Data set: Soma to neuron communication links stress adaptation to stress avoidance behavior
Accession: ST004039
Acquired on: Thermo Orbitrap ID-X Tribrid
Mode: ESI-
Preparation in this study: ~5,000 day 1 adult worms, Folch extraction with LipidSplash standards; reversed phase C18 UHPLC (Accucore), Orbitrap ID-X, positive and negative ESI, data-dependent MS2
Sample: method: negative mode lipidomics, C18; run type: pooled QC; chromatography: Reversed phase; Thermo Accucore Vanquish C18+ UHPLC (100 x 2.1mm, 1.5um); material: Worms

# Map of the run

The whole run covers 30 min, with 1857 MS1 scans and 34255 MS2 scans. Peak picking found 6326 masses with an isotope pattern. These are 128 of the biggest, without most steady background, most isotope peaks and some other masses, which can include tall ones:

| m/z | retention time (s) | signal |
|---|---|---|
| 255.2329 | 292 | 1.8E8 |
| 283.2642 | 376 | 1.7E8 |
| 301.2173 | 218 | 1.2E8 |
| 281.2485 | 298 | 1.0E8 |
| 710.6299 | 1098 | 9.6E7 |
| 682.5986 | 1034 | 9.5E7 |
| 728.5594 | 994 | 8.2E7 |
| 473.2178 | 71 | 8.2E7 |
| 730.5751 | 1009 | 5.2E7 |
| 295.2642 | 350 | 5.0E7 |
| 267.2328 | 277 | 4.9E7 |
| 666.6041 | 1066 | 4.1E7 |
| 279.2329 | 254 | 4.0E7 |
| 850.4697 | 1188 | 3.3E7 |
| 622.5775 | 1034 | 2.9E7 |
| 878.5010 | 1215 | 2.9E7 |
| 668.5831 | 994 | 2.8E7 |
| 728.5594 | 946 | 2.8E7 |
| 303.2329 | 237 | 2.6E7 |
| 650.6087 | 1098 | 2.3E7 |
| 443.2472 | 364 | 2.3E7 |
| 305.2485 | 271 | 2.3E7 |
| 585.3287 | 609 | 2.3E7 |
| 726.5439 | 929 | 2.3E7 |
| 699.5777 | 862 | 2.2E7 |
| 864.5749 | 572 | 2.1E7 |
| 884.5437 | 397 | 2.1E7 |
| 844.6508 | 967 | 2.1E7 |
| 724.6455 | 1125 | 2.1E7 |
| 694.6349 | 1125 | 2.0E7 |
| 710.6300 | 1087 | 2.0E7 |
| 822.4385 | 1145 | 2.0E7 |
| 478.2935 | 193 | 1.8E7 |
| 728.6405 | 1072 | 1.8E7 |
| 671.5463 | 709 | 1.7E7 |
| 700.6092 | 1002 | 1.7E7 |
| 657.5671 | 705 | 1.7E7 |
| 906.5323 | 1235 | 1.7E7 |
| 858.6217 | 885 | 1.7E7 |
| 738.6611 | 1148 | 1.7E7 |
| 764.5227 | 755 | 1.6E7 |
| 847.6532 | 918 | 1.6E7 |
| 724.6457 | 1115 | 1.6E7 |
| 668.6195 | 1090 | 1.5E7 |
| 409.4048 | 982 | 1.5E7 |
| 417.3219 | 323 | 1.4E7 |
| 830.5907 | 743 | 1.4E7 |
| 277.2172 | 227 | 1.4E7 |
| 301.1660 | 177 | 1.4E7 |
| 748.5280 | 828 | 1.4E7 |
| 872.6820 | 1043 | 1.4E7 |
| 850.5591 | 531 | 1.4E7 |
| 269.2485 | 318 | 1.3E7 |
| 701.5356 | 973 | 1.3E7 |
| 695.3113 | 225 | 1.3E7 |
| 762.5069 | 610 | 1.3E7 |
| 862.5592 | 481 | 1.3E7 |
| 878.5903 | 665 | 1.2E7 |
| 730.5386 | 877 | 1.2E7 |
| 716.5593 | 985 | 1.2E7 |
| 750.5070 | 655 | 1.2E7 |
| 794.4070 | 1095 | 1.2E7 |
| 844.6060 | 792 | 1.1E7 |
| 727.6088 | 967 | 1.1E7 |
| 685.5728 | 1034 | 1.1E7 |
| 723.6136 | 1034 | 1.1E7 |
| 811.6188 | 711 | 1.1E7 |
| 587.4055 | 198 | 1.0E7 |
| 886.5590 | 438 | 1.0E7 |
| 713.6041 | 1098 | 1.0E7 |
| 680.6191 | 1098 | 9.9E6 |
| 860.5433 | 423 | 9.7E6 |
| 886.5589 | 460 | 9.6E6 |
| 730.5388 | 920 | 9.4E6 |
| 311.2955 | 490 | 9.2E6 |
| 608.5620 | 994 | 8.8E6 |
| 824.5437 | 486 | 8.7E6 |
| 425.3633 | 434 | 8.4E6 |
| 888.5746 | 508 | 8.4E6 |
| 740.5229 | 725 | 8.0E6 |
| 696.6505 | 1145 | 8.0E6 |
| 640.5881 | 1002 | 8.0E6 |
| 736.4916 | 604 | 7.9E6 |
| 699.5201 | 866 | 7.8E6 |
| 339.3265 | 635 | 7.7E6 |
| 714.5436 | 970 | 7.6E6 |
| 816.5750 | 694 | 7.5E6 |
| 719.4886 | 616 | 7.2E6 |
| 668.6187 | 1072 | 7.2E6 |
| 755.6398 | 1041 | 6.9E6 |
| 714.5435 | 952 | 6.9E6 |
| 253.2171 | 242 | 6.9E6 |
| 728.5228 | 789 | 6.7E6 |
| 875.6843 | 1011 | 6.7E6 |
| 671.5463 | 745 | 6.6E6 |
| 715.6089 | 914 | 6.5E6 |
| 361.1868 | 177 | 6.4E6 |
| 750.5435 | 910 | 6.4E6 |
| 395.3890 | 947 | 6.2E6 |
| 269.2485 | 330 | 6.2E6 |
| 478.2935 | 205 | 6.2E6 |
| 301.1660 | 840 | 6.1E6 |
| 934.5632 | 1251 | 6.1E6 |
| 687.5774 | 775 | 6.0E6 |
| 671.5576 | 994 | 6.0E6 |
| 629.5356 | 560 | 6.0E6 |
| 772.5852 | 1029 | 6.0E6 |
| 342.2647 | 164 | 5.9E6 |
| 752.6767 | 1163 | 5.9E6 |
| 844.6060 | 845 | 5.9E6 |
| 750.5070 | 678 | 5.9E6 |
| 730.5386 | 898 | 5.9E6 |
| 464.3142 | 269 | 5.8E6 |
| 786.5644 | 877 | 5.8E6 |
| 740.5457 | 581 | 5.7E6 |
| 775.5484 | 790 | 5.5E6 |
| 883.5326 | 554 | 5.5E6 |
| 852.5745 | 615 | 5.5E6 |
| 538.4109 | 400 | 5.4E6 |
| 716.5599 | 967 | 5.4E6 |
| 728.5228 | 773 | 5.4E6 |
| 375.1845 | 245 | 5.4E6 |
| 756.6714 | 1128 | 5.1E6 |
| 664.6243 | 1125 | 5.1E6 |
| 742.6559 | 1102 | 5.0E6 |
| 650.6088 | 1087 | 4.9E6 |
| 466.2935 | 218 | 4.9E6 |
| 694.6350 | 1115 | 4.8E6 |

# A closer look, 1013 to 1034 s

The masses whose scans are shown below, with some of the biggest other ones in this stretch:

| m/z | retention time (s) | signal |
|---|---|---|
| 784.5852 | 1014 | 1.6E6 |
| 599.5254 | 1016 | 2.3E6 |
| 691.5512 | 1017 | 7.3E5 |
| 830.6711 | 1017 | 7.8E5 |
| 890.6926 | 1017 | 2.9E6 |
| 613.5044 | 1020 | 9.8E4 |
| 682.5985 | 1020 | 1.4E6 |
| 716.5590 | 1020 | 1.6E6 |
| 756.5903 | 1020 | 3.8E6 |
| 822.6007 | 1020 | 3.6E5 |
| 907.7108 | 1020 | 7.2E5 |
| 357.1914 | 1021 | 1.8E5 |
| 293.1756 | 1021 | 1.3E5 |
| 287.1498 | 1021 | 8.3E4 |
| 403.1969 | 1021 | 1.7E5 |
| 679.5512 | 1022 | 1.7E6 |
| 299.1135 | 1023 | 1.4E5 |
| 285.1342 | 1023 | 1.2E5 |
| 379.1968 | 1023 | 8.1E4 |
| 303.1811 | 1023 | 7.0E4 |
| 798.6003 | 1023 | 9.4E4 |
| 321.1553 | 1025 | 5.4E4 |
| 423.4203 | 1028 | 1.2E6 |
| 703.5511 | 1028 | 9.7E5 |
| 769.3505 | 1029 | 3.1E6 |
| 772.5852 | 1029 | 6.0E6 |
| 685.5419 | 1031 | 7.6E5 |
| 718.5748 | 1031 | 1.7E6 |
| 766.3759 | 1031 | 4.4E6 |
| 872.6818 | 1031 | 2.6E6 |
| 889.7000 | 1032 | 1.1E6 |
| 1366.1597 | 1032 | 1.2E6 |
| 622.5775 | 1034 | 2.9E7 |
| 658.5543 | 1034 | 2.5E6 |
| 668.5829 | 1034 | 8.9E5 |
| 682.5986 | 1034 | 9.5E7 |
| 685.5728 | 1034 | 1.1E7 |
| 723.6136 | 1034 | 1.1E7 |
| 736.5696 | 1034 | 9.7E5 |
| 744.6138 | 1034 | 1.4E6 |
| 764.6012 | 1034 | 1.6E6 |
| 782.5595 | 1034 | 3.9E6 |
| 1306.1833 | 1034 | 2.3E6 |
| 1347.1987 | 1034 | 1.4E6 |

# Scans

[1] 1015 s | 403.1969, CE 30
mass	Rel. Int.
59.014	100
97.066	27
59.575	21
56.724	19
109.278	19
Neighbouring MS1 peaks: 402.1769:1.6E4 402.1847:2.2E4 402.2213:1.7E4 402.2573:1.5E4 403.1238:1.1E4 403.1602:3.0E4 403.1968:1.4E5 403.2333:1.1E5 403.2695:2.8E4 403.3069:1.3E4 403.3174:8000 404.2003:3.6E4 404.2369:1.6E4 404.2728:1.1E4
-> Ion formula C19H31O9-; adduct and structure open. A better scan would help confirm this. Estimated probability 0.96. The spectrum may be mixed.
Peak formulas, by exact mass: 59.014 C2H3O2- | 97.066 C6H9O-

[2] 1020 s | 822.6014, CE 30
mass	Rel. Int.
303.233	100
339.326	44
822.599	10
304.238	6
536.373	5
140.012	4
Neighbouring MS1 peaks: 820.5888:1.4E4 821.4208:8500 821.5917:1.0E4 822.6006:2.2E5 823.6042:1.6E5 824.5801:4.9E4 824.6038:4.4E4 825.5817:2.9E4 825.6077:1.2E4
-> Fragments are those of a phosphatidylethanolamine. Mass fits PE 20:4_22:0, C47H86NO8P, as [M-H]-.
Peak formulas, by exact mass: 140.012 C2H7NO4P- | 303.233 C20H31O2- | 339.326 C22H43O2- | 536.373 C27H55NO7P- | 822.599 C47H85NO8P- precursor

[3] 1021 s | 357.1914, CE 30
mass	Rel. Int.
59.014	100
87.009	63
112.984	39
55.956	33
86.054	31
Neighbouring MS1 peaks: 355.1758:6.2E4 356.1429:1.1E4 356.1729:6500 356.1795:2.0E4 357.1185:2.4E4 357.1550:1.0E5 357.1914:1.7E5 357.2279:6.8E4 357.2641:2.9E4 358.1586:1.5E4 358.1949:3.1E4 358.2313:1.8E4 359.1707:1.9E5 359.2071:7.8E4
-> Ion formula C18H29O7-; adduct and structure open. Estimated probability 0.94.
Peak formulas, by exact mass: 59.014 C2H3O2- | 87.009 C3H3O3-

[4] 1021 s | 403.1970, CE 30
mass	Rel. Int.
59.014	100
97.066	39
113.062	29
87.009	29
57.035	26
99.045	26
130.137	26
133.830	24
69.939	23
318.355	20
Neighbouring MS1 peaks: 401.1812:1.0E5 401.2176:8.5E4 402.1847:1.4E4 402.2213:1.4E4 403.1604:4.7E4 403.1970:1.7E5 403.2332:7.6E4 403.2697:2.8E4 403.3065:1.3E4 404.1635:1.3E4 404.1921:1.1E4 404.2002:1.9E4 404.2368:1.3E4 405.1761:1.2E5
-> Ion formula C19H31O9-; adduct and structure open. Estimated probability 1.00.
Peak formulas, by exact mass: 57.035 C3H5O- | 59.014 C2H3O2- | 87.009 C3H3O3- | 97.066 C6H9O- | 99.045 C5H7O2- | 113.062 C6H9O2-

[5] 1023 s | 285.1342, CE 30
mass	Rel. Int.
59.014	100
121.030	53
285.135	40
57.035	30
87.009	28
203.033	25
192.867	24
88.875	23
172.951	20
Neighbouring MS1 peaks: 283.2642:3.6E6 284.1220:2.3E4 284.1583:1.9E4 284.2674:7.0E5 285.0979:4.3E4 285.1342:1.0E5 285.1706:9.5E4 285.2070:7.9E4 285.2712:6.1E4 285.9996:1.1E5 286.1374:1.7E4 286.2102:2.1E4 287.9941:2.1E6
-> Ion formula probably C14H21O6-. Estimated probability 0.55. The spectrum may be mixed.
Peak formulas, by exact mass: 57.035 C3H5O- | 59.014 C2H3O2- | 87.009 C3H3O3- loss of C11H18O3 | 121.030 C7H5O2- loss of C7H16O4 | 285.135 C14H21O6- precursor

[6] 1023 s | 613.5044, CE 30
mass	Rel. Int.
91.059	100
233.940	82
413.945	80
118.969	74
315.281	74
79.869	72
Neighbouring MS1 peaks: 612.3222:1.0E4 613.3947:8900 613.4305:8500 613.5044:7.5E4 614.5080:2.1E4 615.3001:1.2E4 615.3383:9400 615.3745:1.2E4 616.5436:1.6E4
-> Ion formula probably C36H69O7-. A better scan would help confirm this. Some main peaks are unassigned, so the spectrum may be mixed.

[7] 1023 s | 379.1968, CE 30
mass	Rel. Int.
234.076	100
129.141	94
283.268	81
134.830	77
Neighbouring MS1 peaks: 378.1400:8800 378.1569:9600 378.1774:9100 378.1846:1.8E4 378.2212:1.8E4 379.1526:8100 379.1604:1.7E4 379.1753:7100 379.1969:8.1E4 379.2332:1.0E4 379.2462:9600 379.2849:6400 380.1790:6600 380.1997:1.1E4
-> Ion formula C17H31O9-; adduct and structure open. A better scan would help confirm this. Some main peaks are unassigned, so the spectrum may be mixed.

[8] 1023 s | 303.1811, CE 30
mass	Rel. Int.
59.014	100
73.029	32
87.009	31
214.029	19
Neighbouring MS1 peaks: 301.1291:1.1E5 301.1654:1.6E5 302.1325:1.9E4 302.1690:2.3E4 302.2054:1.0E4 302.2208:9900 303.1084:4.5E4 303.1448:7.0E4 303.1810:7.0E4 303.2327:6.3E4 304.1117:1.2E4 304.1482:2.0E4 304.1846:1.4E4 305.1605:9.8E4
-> Ion formula probably C15H27O6-. Estimated probability 0.71. The spectrum may be mixed.
Peak formulas, by exact mass: 59.014 C2H3O2- | 73.029 C3H5O2- | 87.009 C3H3O3-

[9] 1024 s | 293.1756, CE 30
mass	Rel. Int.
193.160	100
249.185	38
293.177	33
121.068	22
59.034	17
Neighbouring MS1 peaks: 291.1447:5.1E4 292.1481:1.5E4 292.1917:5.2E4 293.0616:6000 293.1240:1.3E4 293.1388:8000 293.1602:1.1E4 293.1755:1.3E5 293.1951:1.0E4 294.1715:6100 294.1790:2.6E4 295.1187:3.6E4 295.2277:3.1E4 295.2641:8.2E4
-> Ion C17H25O4-, likely [M-H]- of C17H26O4; structure open. Estimated probability 0.88.
Peak formulas, by exact mass: 193.160 C13H21O- loss of C4H4O3 | 249.185 C16H25O2- loss of CO2 | 293.177 C17H25O4- precursor

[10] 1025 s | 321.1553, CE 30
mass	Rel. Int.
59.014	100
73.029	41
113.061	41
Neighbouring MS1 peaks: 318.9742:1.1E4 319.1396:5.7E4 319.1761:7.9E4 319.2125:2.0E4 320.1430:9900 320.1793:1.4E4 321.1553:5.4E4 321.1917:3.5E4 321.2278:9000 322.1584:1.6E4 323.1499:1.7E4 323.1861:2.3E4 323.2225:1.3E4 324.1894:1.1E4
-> Ion formula probably C14H25O8-. Estimated probability 0.71.
Peak formulas, by exact mass: 59.014 C2H3O2- | 73.029 C3H5O2- | 113.061 C6H9O2-

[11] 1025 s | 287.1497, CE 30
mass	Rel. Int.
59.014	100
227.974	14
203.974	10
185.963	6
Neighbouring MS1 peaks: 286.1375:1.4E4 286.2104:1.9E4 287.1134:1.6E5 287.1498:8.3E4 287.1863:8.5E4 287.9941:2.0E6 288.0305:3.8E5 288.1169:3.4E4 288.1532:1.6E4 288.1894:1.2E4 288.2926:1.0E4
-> Ion formula probably C14H23O6-. Estimated probability 0.57. The spectrum may be mixed.
Peak formulas, by exact mass: 59.014 C2H3O2-

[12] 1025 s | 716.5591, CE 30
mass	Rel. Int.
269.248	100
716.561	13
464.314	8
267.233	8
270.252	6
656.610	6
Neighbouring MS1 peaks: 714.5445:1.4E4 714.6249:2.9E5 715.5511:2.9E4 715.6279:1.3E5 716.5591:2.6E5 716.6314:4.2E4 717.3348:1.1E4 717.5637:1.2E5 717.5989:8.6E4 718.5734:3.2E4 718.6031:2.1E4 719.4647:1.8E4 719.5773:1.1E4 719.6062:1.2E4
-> Ion formula C40H79NO7P-; adduct and structure open. Estimated probability 1.00. Class: Glycerophospholipids.
Peak formulas, by exact mass: 267.233 C17H31O2- | 269.248 C17H33O2- | 464.314 C23H47NO6P- | 716.561 C40H79NO7P- precursor

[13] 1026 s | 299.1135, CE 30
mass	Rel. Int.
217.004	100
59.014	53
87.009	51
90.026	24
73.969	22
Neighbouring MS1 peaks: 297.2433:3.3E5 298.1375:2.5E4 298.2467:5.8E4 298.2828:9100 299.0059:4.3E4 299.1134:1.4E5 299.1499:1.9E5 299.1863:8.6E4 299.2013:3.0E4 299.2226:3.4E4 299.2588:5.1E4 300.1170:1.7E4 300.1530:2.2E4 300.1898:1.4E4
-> Ion formula probably C14H19O7-. A better scan would help confirm this. The spectrum may be mixed.

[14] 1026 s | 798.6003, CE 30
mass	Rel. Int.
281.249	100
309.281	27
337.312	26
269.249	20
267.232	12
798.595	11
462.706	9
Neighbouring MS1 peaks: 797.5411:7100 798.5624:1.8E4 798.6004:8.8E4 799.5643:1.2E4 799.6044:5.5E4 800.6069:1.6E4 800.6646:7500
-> Ion C45H85NO8P-, likely [M-H]- of C45H86NO8P; structure open. Estimated probability 0.98. Class: Glycerophospholipids.
Peak formulas, by exact mass: 269.249 C17H33O2- | 281.249 C18H33O2- | 309.281 C20H37O2- | 798.595 C45H85NO8P- precursor

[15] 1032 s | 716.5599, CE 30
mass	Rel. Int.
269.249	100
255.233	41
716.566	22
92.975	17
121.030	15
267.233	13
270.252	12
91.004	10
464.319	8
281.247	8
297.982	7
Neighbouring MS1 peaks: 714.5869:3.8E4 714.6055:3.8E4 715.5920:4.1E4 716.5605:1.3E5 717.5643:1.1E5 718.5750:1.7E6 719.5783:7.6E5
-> Probably PE O-35:1, C40H80NO7P, as [M-H]-. Estimated probability 0.76.
Peak formulas, by exact mass: 91.004 C2H3O4- | 92.975 CH2O3P- | 121.030 C7H5O2- | 255.233 C16H31O2- | 267.233 C17H31O2- | 269.249 C17H33O2- | 716.566 C40H79NO7P- precursor

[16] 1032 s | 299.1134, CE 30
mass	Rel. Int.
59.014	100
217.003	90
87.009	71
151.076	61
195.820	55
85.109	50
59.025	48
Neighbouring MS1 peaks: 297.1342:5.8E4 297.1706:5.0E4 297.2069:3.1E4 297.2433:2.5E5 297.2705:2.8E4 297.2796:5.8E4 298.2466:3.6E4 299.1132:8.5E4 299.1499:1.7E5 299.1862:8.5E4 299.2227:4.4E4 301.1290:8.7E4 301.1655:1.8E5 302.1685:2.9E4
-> Ion formula probably C14H19O7-. The spectrum may be mixed.

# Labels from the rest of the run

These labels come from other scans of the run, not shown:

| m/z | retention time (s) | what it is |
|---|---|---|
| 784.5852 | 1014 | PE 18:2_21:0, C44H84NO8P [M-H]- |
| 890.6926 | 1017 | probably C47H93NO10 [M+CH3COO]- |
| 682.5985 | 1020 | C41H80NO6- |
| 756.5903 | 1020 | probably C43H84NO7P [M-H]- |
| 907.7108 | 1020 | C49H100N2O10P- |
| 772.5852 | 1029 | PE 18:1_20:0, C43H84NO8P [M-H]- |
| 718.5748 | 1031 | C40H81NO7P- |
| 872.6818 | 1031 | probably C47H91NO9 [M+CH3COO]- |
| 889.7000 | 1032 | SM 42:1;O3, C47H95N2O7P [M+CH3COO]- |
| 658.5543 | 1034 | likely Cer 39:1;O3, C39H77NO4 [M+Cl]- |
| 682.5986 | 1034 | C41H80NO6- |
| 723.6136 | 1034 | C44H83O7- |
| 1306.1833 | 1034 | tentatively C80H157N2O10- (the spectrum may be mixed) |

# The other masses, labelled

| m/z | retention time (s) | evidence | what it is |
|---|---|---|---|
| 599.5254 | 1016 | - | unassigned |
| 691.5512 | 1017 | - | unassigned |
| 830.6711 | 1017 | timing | probably [M-H]- of the molecule that gives 890.6926 (C47H93NO10) |
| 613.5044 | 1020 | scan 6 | tentatively C36H69O7- (the spectrum may be mixed) |
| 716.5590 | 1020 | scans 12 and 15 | likely PE O-35:1, C40H80NO7P [M-H]- |
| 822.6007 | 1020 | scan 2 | PE 20:4_22:0, C47H86NO8P [M-H]- |
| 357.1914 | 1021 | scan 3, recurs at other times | C18H29O7- (perhaps background, or a peak's tail) |
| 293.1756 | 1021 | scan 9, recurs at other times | probably C17H26O4 [M-H]- (perhaps background, or a peak's tail) |
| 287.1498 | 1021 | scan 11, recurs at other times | tentatively C14H23O6- (the spectrum may be mixed) (perhaps background, or a peak's tail) |
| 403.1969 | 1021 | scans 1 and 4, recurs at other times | probably C19H31O9- (the spectrum may be mixed) (perhaps background, or a peak's tail) |
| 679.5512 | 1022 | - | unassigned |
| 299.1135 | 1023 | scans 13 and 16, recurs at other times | tentatively C14H19O7- (the spectrum may be mixed) (perhaps background, or a peak's tail) |
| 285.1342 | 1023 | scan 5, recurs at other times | tentatively C14H21O6- (the spectrum may be mixed) (perhaps background, or a peak's tail) |
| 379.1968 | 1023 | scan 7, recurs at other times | probably C17H31O9- (the spectrum may be mixed) (perhaps background, or a peak's tail) |
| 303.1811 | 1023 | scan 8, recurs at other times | tentatively C15H27O6- (the spectrum may be mixed) (perhaps background, or a peak's tail) |
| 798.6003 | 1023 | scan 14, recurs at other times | probably C45H86NO8P [M-H]- (perhaps background, or a peak's tail) |
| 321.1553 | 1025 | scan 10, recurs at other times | tentatively C14H25O8- (perhaps background, or a peak's tail) |
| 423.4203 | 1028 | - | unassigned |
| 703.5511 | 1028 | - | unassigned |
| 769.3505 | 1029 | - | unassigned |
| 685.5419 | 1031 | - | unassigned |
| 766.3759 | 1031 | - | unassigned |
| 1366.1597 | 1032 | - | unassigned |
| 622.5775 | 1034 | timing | probably [M-H]- of the molecule that gives 658.5543 (likely Cer 39:1;O3) |
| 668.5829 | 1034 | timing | probably [M+HCOO]- of the molecule that gives 658.5543 (likely Cer 39:1;O3) |
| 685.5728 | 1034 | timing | probably [M+NO3]- of the molecule that gives 658.5543 (likely Cer 39:1;O3) |
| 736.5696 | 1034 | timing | probably [M+CF3COO]- of the molecule that gives 658.5543 (likely Cer 39:1;O3) |
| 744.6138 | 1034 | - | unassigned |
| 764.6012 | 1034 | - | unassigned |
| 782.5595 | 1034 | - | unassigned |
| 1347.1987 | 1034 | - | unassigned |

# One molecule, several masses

- At 1017 s, 2 masses probably come from one molecule, C47H93NO10: 890.6926 [M+CH3COO]- and 830.6711 [M-H]-.
- At 1034 s, 5 masses probably come from one molecule, likely Cer 39:1;O3 (C39H77NO4): 658.5543 [M+Cl]-, 622.5775 [M-H]-, 668.5829 [M+HCOO]-, 685.5728 [M+NO3]- and 736.5696 [M+CF3COO]-.